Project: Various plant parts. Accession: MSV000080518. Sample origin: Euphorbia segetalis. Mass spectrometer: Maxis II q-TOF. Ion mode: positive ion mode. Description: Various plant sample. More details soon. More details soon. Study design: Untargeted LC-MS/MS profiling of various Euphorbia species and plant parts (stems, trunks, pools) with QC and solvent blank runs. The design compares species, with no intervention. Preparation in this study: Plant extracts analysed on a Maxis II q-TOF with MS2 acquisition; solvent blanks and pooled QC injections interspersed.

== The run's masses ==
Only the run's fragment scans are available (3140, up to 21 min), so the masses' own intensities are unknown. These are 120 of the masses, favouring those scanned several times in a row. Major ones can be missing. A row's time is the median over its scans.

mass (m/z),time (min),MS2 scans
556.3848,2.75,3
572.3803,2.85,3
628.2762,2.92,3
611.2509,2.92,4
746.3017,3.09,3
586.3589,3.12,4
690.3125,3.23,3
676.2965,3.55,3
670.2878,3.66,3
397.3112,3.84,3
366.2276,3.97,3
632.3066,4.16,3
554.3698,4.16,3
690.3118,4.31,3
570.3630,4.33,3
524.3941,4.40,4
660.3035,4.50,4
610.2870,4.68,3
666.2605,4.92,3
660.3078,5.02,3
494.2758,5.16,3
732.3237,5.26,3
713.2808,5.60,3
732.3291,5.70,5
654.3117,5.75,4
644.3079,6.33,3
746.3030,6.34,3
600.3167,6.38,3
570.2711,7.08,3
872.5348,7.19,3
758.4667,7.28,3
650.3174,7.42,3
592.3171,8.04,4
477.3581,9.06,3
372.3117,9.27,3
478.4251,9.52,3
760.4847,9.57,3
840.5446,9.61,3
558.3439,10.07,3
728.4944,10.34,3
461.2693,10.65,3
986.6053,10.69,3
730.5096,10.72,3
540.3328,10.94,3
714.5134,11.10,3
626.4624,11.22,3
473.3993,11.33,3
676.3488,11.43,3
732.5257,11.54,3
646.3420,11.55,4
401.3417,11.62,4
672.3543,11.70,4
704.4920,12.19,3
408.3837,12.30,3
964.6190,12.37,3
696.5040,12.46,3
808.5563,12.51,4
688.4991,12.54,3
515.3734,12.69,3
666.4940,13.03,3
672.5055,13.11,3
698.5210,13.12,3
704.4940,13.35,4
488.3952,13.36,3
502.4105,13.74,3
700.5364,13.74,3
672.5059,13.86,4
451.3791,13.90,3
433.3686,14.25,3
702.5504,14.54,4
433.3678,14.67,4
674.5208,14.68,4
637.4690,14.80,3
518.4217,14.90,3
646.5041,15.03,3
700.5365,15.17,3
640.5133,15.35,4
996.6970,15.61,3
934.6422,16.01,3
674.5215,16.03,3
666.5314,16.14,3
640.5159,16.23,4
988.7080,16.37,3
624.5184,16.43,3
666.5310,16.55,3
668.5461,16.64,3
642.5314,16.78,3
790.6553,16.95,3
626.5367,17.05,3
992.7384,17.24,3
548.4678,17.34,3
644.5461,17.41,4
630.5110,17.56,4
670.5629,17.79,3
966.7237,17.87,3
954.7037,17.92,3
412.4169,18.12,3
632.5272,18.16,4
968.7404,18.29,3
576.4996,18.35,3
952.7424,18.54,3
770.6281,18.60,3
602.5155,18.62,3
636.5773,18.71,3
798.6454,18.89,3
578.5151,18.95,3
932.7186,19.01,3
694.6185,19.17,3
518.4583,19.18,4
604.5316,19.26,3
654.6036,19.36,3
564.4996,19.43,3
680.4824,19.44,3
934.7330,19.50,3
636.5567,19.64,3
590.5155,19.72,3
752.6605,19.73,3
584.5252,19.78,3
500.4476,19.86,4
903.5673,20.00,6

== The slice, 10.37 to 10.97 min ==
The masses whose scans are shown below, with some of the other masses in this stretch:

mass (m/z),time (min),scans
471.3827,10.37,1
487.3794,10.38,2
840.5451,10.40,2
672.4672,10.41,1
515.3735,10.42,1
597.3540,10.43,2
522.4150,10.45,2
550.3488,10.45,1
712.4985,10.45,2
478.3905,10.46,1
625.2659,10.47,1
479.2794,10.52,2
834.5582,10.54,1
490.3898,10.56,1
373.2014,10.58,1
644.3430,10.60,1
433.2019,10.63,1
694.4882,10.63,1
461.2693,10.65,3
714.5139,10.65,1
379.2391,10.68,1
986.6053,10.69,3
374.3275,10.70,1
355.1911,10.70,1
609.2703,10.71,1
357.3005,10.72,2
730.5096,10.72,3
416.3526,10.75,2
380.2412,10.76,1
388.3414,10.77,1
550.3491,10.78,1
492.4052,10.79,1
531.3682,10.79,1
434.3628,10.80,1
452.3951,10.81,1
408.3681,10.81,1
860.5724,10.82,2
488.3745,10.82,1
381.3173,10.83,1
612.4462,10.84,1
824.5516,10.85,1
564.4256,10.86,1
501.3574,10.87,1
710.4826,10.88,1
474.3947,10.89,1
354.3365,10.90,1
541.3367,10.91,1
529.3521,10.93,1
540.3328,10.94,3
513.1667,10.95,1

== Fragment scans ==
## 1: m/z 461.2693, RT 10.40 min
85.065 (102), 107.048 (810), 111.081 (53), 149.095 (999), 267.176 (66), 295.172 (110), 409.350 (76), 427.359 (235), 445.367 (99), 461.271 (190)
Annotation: The ion is C30H37O4+. This ion alone may not settle the call. Confidence 0.95.
Peak formulas, by exact mass:
85.065: C5H9O+
107.048: C7H7O+
111.081: C7H11O+
149.095: C10H13O+
461.271: C30H37O4+ precursor

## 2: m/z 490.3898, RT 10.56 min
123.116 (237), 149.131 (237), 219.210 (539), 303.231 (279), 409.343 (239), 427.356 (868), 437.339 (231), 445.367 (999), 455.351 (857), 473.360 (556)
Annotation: The ion is C30H52NO4+. Confidence 1.00.
Peak formulas, by exact mass:
123.116: C9H15+
219.210: C16H27+
303.231: C20H31O2+
427.356: C29H47O2+ loss of CH5NO2
437.339: C30H45O2+ loss of 2 H2O + NH3
445.367: C29H49O3+ loss of CH3NO
455.351: C30H47O3+ loss of H2O + NH3
473.360: C30H49O4+ loss of NH3

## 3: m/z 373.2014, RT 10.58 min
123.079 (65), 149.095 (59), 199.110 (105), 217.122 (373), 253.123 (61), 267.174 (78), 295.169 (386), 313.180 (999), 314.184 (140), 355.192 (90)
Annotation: Likely formula C22H28O5 ([M+H]+, ion C22H29O5+). Confidence 0.83.
Peak formulas, by exact mass:
123.079: C8H11O+
149.095: C10H13O+
217.122: C14H17O2+
267.174: C19H23O+
295.169: C20H23O2+ loss of C2H6O3
313.180: C20H25O3+ loss of C2H4O2

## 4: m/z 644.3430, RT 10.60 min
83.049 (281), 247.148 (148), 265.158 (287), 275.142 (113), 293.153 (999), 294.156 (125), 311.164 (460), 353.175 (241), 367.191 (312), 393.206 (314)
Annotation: Likely formula C35H46O10 ([M+NH4]+, ion C35H50NO10+). Confidence 0.96. Class: Prenol lipids.
Peak formulas, by exact mass:
83.049: C5H7O+
247.148: C19H19+
265.158: C19H21O+
275.142: C20H19O+
293.153: C20H21O2+
311.164: C20H23O3+
353.175: C22H25O4+
393.206: C25H29O4+

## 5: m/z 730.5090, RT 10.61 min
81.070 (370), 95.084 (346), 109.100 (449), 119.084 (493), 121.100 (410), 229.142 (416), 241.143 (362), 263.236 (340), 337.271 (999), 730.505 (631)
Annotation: By mass alone: 81.070 C6H9+. No confident formula. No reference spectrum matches.

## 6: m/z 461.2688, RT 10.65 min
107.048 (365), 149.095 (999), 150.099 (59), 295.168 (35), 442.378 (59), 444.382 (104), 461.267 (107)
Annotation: The ion is C30H37O4+. This ion alone may not settle the call. Confidence 0.95.
Peak formulas, by exact mass:
107.048: C7H7O+
149.095: C10H13O+
461.267: C30H37O4+ precursor

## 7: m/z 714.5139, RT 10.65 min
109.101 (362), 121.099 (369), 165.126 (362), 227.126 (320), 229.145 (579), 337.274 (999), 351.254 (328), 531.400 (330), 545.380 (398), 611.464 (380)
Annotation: By mass alone: 109.101 C8H13+. No confident formula. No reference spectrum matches.

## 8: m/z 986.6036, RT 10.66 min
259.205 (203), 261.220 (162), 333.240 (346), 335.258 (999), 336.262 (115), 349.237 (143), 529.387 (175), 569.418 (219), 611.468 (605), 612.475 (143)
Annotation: No confident formula. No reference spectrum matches.

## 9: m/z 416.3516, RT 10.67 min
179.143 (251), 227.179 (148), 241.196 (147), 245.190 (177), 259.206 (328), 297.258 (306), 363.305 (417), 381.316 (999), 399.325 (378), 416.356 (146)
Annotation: Likely formula C27H42O2 ([M+NH4]+, ion C27H46NO2+). Confidence 0.97.
Peak formulas, by exact mass:
179.143: C12H19O+
227.179: C17H23+
245.190: C17H25O+
259.206: C18H27O+
297.258: C22H33+
363.305: C27H39+ loss of 2 H2O + NH3
381.316: C27H41O+ loss of H2O + NH3
399.325: C27H43O2+ loss of NH3
416.356: C27H46NO2+ precursor

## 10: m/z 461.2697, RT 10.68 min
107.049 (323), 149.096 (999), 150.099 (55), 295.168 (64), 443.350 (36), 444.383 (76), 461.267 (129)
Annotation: The ion is C30H37O4+. This ion alone may not settle the call. Confidence 0.92.
Peak formulas, by exact mass:
107.049: C7H7O+
149.096: C10H13O+
295.168: C20H23O2+
461.267: C30H37O4+ precursor

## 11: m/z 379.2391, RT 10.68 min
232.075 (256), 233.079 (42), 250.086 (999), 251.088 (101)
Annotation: [M+NH4]+ of C24H27NO2; best candidate, uncertain: Octocrylene, CCCCC(CC)COC(=O)C(C#N)=C(c1ccccc1)c1ccccc1. Confidence 0.64. Class: Benzene and substituted derivatives.
Candidates for C24H27NO2 [M+NH4]+, with the chance of each:
Octocrylene, CCCCC(CC)COC(=O)C(C#N)=C(c1ccccc1)c1ccccc1 (64%)
other (36%)
Peak formulas, by exact mass:
250.086: C16H12NO2+

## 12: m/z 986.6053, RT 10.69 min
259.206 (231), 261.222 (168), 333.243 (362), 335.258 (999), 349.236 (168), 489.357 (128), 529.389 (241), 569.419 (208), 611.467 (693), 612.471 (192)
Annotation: No confident formula. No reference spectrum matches.

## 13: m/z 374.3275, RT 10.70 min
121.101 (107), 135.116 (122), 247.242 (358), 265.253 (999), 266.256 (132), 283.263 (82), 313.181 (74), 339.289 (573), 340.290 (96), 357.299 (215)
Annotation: [M+NH4]+ of MG 18:1, C21H40O4. Confidence 0.92.
Peak formulas, by exact mass:
135.116: C10H15+
247.242: C18H31+
265.253: C18H33O+
283.263: C18H35O2+ loss of C3H9NO2
339.289: C21H39O3+ loss of H2O + NH3
357.299: C21H41O4+ loss of NH3

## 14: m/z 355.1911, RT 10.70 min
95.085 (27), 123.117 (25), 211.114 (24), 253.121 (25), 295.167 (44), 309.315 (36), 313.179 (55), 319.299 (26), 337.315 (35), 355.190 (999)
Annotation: Ion formula probably C22H27O4+.

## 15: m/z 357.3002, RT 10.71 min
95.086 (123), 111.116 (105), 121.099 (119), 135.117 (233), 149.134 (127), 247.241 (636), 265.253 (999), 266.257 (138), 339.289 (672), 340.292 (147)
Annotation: Comes out with scan 13, and the two masses fit one molecule, C21H40O4, as [M+NH4]+ there and [M+H]+ here. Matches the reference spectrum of MG 18:1: C21H40O4, ion [M+H]+. (monoacylglycerol).
Peak formulas, by exact mass:
95.086: C7H11+
111.116: C8H15+
135.117: C10H15+
247.241: C18H31+
265.253: C18H33O+ loss of C3H8O3
339.289: C21H39O3+ loss of H2O

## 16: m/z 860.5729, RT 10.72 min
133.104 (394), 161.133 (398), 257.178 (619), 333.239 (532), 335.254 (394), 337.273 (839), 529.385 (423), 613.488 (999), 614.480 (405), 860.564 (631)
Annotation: No confident formula. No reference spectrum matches.

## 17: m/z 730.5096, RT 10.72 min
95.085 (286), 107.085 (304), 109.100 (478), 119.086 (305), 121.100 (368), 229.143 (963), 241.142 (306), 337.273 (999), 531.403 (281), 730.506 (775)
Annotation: Ion formula probably C39H72NO11+. The call may need more than this one scan. Confidence 0.56.
Peak formulas, by exact mass:
95.085: C7H11+
107.085: C8H11+
119.086: C9H11+
229.143: C12H21O4+
241.142: C13H21O4+
337.273: C21H37O3+
730.506: C39H72NO11+ precursor

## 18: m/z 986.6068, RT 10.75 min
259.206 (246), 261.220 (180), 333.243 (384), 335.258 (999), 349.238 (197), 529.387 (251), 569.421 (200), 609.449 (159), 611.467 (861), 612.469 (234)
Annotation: No confident formula. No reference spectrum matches.

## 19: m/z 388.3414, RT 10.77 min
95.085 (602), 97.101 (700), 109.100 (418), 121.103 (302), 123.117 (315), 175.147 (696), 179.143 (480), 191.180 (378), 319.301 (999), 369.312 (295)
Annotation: By mass alone: 123.117 C9H15+, 109.100 C8H13+, 97.101 C7H13+, 95.085 C7H11+. No confident formula. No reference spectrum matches.

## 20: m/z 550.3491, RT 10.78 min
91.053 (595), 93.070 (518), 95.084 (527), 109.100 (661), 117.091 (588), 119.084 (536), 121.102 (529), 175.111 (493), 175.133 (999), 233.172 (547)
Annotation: By mass alone: 117.091 C6H13O2+, 109.100 C8H13+, 93.070 C7H9+. No confident formula. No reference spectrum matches.

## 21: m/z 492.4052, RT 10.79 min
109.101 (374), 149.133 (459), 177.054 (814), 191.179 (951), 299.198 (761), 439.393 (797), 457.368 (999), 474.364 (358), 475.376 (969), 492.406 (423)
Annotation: Likely formula C30H50O4 ([M+NH4]+, ion C30H54NO4+). Confidence 0.94.
Peak formulas, by exact mass:
109.101: C8H13+
149.133: C11H17+
177.054: C10H9O3+
191.179: C14H23+
457.368: C30H49O3+ loss of H2O + NH3
475.376: C30H51O4+ loss of NH3
492.406: C30H54NO4+ precursor

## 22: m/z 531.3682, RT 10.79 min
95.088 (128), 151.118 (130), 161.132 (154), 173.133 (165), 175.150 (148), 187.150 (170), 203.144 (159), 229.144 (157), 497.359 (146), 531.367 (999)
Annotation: Ion formula probably C32H51O6+.

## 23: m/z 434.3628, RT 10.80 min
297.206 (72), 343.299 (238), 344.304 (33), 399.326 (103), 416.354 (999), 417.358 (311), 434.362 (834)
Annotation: The ion is C27H48NO3+. This scan alone may not settle the call.

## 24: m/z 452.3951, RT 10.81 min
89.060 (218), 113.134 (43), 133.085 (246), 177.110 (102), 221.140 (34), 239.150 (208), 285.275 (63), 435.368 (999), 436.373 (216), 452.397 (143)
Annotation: Tentatively CCCCCCCCCCCCCCOCCOCCOCCOCCOCCO or a related isomer (C24H50O6, [M+NH4]+). Confidence 0.65. Class: Organooxygen compounds.
Peak formulas, by exact mass:
435.368: C24H51O6+ loss of NH3
452.397: C24H54NO6+ precursor

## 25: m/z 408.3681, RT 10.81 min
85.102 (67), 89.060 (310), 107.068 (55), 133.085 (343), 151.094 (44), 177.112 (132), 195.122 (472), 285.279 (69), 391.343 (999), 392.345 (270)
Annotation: Tentatively 2-[2-[2-(2-tetradecoxyethoxy)ethoxy]ethoxy]ethanol, CCCCCCCCCCCCCCOCCOCCOCCOCCO or a related isomer (C22H46O5, [M+NH4]+). Confidence 0.61. Class: Organooxygen compounds.
Peak formulas, by exact mass:
85.102: C6H13+
195.122: C8H19O5+
391.343: C22H47O5+ loss of NH3

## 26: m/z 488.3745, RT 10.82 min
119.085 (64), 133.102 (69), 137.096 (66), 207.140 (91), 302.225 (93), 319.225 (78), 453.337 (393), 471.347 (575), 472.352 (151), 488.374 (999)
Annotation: The ion is C30H50NO4+. Confidence 1.00.
Candidates for C30H46O4 [M+NH4]+, with the chance of each:
Gypsogenin, CC1(C)CCC2(C(=O)O)CCC3(C)C(=CCC4C5(C)CCC(O)C(C)(C=O)C5CCC43C)C2C1 (15%)
other (85%)
Peak formulas, by exact mass:
119.085: C9H11+
137.096: C9H13O+
302.225: C20H30O2+•
319.225: C20H31O3+
453.337: C30H45O3+ loss of H2O + NH3
471.347: C30H47O4+ loss of NH3
488.374: C30H50NO4+ precursor

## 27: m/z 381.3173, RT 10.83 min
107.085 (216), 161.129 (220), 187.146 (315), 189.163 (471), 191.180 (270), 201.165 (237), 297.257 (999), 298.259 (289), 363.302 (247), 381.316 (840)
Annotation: By mass alone: 107.085 C8H11+. No confident formula. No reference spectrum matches.

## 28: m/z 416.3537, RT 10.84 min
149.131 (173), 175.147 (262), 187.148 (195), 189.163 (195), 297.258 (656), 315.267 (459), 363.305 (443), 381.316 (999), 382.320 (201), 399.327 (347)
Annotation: Likely formula C27H42O2 ([M+NH4]+, ion C27H46NO2+). Confidence 0.95.
Peak formulas, by exact mass:
149.131: C11H17+
175.147: C13H19+
187.148: C14H19+
189.163: C14H21+
297.258: C22H33+
315.267: C22H35O+
363.305: C27H39+ loss of 2 H2O + NH3
399.327: C27H43O2+ loss of NH3

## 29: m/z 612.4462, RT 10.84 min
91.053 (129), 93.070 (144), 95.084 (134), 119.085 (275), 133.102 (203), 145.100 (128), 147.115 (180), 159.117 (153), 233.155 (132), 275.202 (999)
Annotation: Ion formula probably C34H62NO8+.

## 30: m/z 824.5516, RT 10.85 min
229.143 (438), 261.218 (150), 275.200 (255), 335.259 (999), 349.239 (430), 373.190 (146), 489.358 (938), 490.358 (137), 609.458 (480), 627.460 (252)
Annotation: Ion formula probably C45H78NO12+. Confidence 0.56.
Peak formulas, by exact mass:
229.143: C12H21O4+
275.200: C18H27O2+
335.259: C21H35O3+
349.239: C24H31NO+•
489.358: C30H49O5+
627.460: C39H63O6+

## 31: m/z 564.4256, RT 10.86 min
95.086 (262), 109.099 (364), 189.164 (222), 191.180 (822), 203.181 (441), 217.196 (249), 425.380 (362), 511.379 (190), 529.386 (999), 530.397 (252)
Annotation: The ion is C33H58NO6+. This scan alone may not settle the call.

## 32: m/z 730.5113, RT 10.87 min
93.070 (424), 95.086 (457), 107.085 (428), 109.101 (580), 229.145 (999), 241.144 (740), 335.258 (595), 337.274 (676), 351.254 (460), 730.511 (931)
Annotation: By mass alone: 109.101 C8H13+, 107.085 C8H11+, 95.086 C7H11+, 93.070 C7H9+. No confident formula. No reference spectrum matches.

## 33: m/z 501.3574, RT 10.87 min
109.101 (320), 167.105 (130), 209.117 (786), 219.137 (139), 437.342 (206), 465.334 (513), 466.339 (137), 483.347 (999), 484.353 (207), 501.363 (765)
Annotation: Losses from the precursor: 2 H2O to 465.334. By mass alone: 109.101 C8H13+. No confident formula. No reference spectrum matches.

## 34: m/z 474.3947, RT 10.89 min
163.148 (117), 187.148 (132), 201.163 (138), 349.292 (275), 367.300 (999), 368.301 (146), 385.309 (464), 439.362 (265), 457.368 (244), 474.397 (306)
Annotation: The ion is C30H52NO3+. This scan alone may not settle the call.

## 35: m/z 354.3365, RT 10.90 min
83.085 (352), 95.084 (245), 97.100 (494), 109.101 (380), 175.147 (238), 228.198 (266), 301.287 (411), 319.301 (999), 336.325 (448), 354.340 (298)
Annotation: The ion is C22H44NO2+.

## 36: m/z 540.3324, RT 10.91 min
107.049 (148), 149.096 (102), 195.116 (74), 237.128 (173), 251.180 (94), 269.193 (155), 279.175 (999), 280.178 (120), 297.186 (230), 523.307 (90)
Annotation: Likely formula C32H42O6 ([M+NH4]+, ion C32H46NO6+). Confidence 0.98. Class: Prenol lipids.
Peak formulas, by exact mass:
107.049: C7H7O+
149.096: C10H13O+
195.116: C15H15+
237.128: C17H17O+
279.175: C20H23O+

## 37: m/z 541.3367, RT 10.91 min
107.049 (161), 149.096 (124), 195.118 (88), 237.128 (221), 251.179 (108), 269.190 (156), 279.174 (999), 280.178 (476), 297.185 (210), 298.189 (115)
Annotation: Likely formula C32H42O6 ([M+NH4]+, ion C32H46NO6+). Confidence 0.86. Class: Prenol lipids. The selected precursor is its M+1 isotope peak.

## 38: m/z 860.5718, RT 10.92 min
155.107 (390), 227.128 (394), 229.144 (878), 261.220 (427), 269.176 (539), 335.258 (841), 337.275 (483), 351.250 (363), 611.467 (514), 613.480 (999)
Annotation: By mass alone: 155.107 C9H15O2+. No confident formula. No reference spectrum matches.

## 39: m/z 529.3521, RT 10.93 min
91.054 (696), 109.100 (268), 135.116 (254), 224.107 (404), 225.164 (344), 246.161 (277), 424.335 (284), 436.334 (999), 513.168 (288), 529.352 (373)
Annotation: By mass alone: 91.054 C7H7+. Possible markers: 91.054 (benzyl or tropylium). No confident formula. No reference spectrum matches.

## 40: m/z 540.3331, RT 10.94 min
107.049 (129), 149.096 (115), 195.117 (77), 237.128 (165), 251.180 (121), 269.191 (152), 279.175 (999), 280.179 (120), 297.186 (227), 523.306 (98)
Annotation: Likely formula C32H42O6 ([M+NH4]+, ion C32H46NO6+).

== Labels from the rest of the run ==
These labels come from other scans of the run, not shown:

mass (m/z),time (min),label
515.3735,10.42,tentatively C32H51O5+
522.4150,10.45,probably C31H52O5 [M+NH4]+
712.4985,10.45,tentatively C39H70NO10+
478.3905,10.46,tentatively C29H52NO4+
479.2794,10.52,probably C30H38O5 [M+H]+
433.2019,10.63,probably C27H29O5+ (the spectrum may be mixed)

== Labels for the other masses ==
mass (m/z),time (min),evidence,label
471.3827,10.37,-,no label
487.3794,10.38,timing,probably [M+H-H2O]+ of the molecule that gives 522.4150 (C31H52O5)
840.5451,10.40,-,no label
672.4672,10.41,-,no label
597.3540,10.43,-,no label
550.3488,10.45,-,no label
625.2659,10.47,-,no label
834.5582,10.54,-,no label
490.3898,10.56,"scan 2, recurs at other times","C30H52NO4+ (perhaps background, or a peak's tail)"
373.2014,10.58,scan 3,probably C22H28O5 [M+H]+
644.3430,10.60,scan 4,probably C35H46O10 [M+NH4]+
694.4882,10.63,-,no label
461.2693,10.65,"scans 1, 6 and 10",probably C30H37O4+
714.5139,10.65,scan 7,no label
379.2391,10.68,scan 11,"tentatively Octocrylene, C24H27NO2 [M+NH4]+, usually a lab contaminant"
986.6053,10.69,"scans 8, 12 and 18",no label
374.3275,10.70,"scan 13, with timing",probably [M+NH4]+ of the molecule that gives 357.3005 (putatively MG 18:1)
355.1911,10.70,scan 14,tentatively C22H27O4+
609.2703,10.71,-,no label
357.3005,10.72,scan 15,"putatively MG 18:1, C21H40O4 [M+H]+"
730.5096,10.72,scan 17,tentatively C39H72NO11+
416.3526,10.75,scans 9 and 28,probably C27H42O2 [M+NH4]+
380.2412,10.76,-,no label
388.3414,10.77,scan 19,no label
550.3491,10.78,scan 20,no label
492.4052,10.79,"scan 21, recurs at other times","probably C30H50O4 [M+NH4]+ (perhaps background, or a peak's tail)"
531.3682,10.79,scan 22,tentatively C32H51O6+
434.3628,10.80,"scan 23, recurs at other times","probably C27H48NO3+ (perhaps background, or a peak's tail)"
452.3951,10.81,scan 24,"tentatively CCCCCCCCCCCCCCOCCOCCOCCOCCOCCO or an isomer, C24H50O6 [M+NH4]+, usually a lab contaminant"
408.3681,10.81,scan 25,"tentatively 2-[2-[2-(2-tetradecoxyethoxy)ethoxy]ethoxy]ethanol or an isomer, C22H46O5 [M+NH4]+, usually a lab contaminant"
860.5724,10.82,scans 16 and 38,no label
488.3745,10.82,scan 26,C30H50NO4+
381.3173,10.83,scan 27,no label
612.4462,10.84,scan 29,tentatively C34H62NO8+
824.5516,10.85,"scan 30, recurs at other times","tentatively C45H78NO12+ (perhaps background, or a peak's tail)"
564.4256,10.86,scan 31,probably C33H58NO6+
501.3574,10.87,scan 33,no label
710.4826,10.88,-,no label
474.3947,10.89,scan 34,probably C30H52NO3+
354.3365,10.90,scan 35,probably C22H44NO2+
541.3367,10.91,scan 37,perhaps an isotope peak of C32H46NO6+
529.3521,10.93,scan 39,no label
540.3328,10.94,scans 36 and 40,probably C32H42O6 [M+NH4]+
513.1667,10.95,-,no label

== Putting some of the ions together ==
- At 10.45 min, 2 masses probably come from one molecule, C31H52O5: 522.4150 [M+NH4]+ and 487.3794 [M+H-H2O]+.
- At 10.72 min, 2 masses probably come from one molecule, putatively MG 18:1 (C21H40O4): 357.3005 [M+H]+ and 374.3275 [M+NH4]+.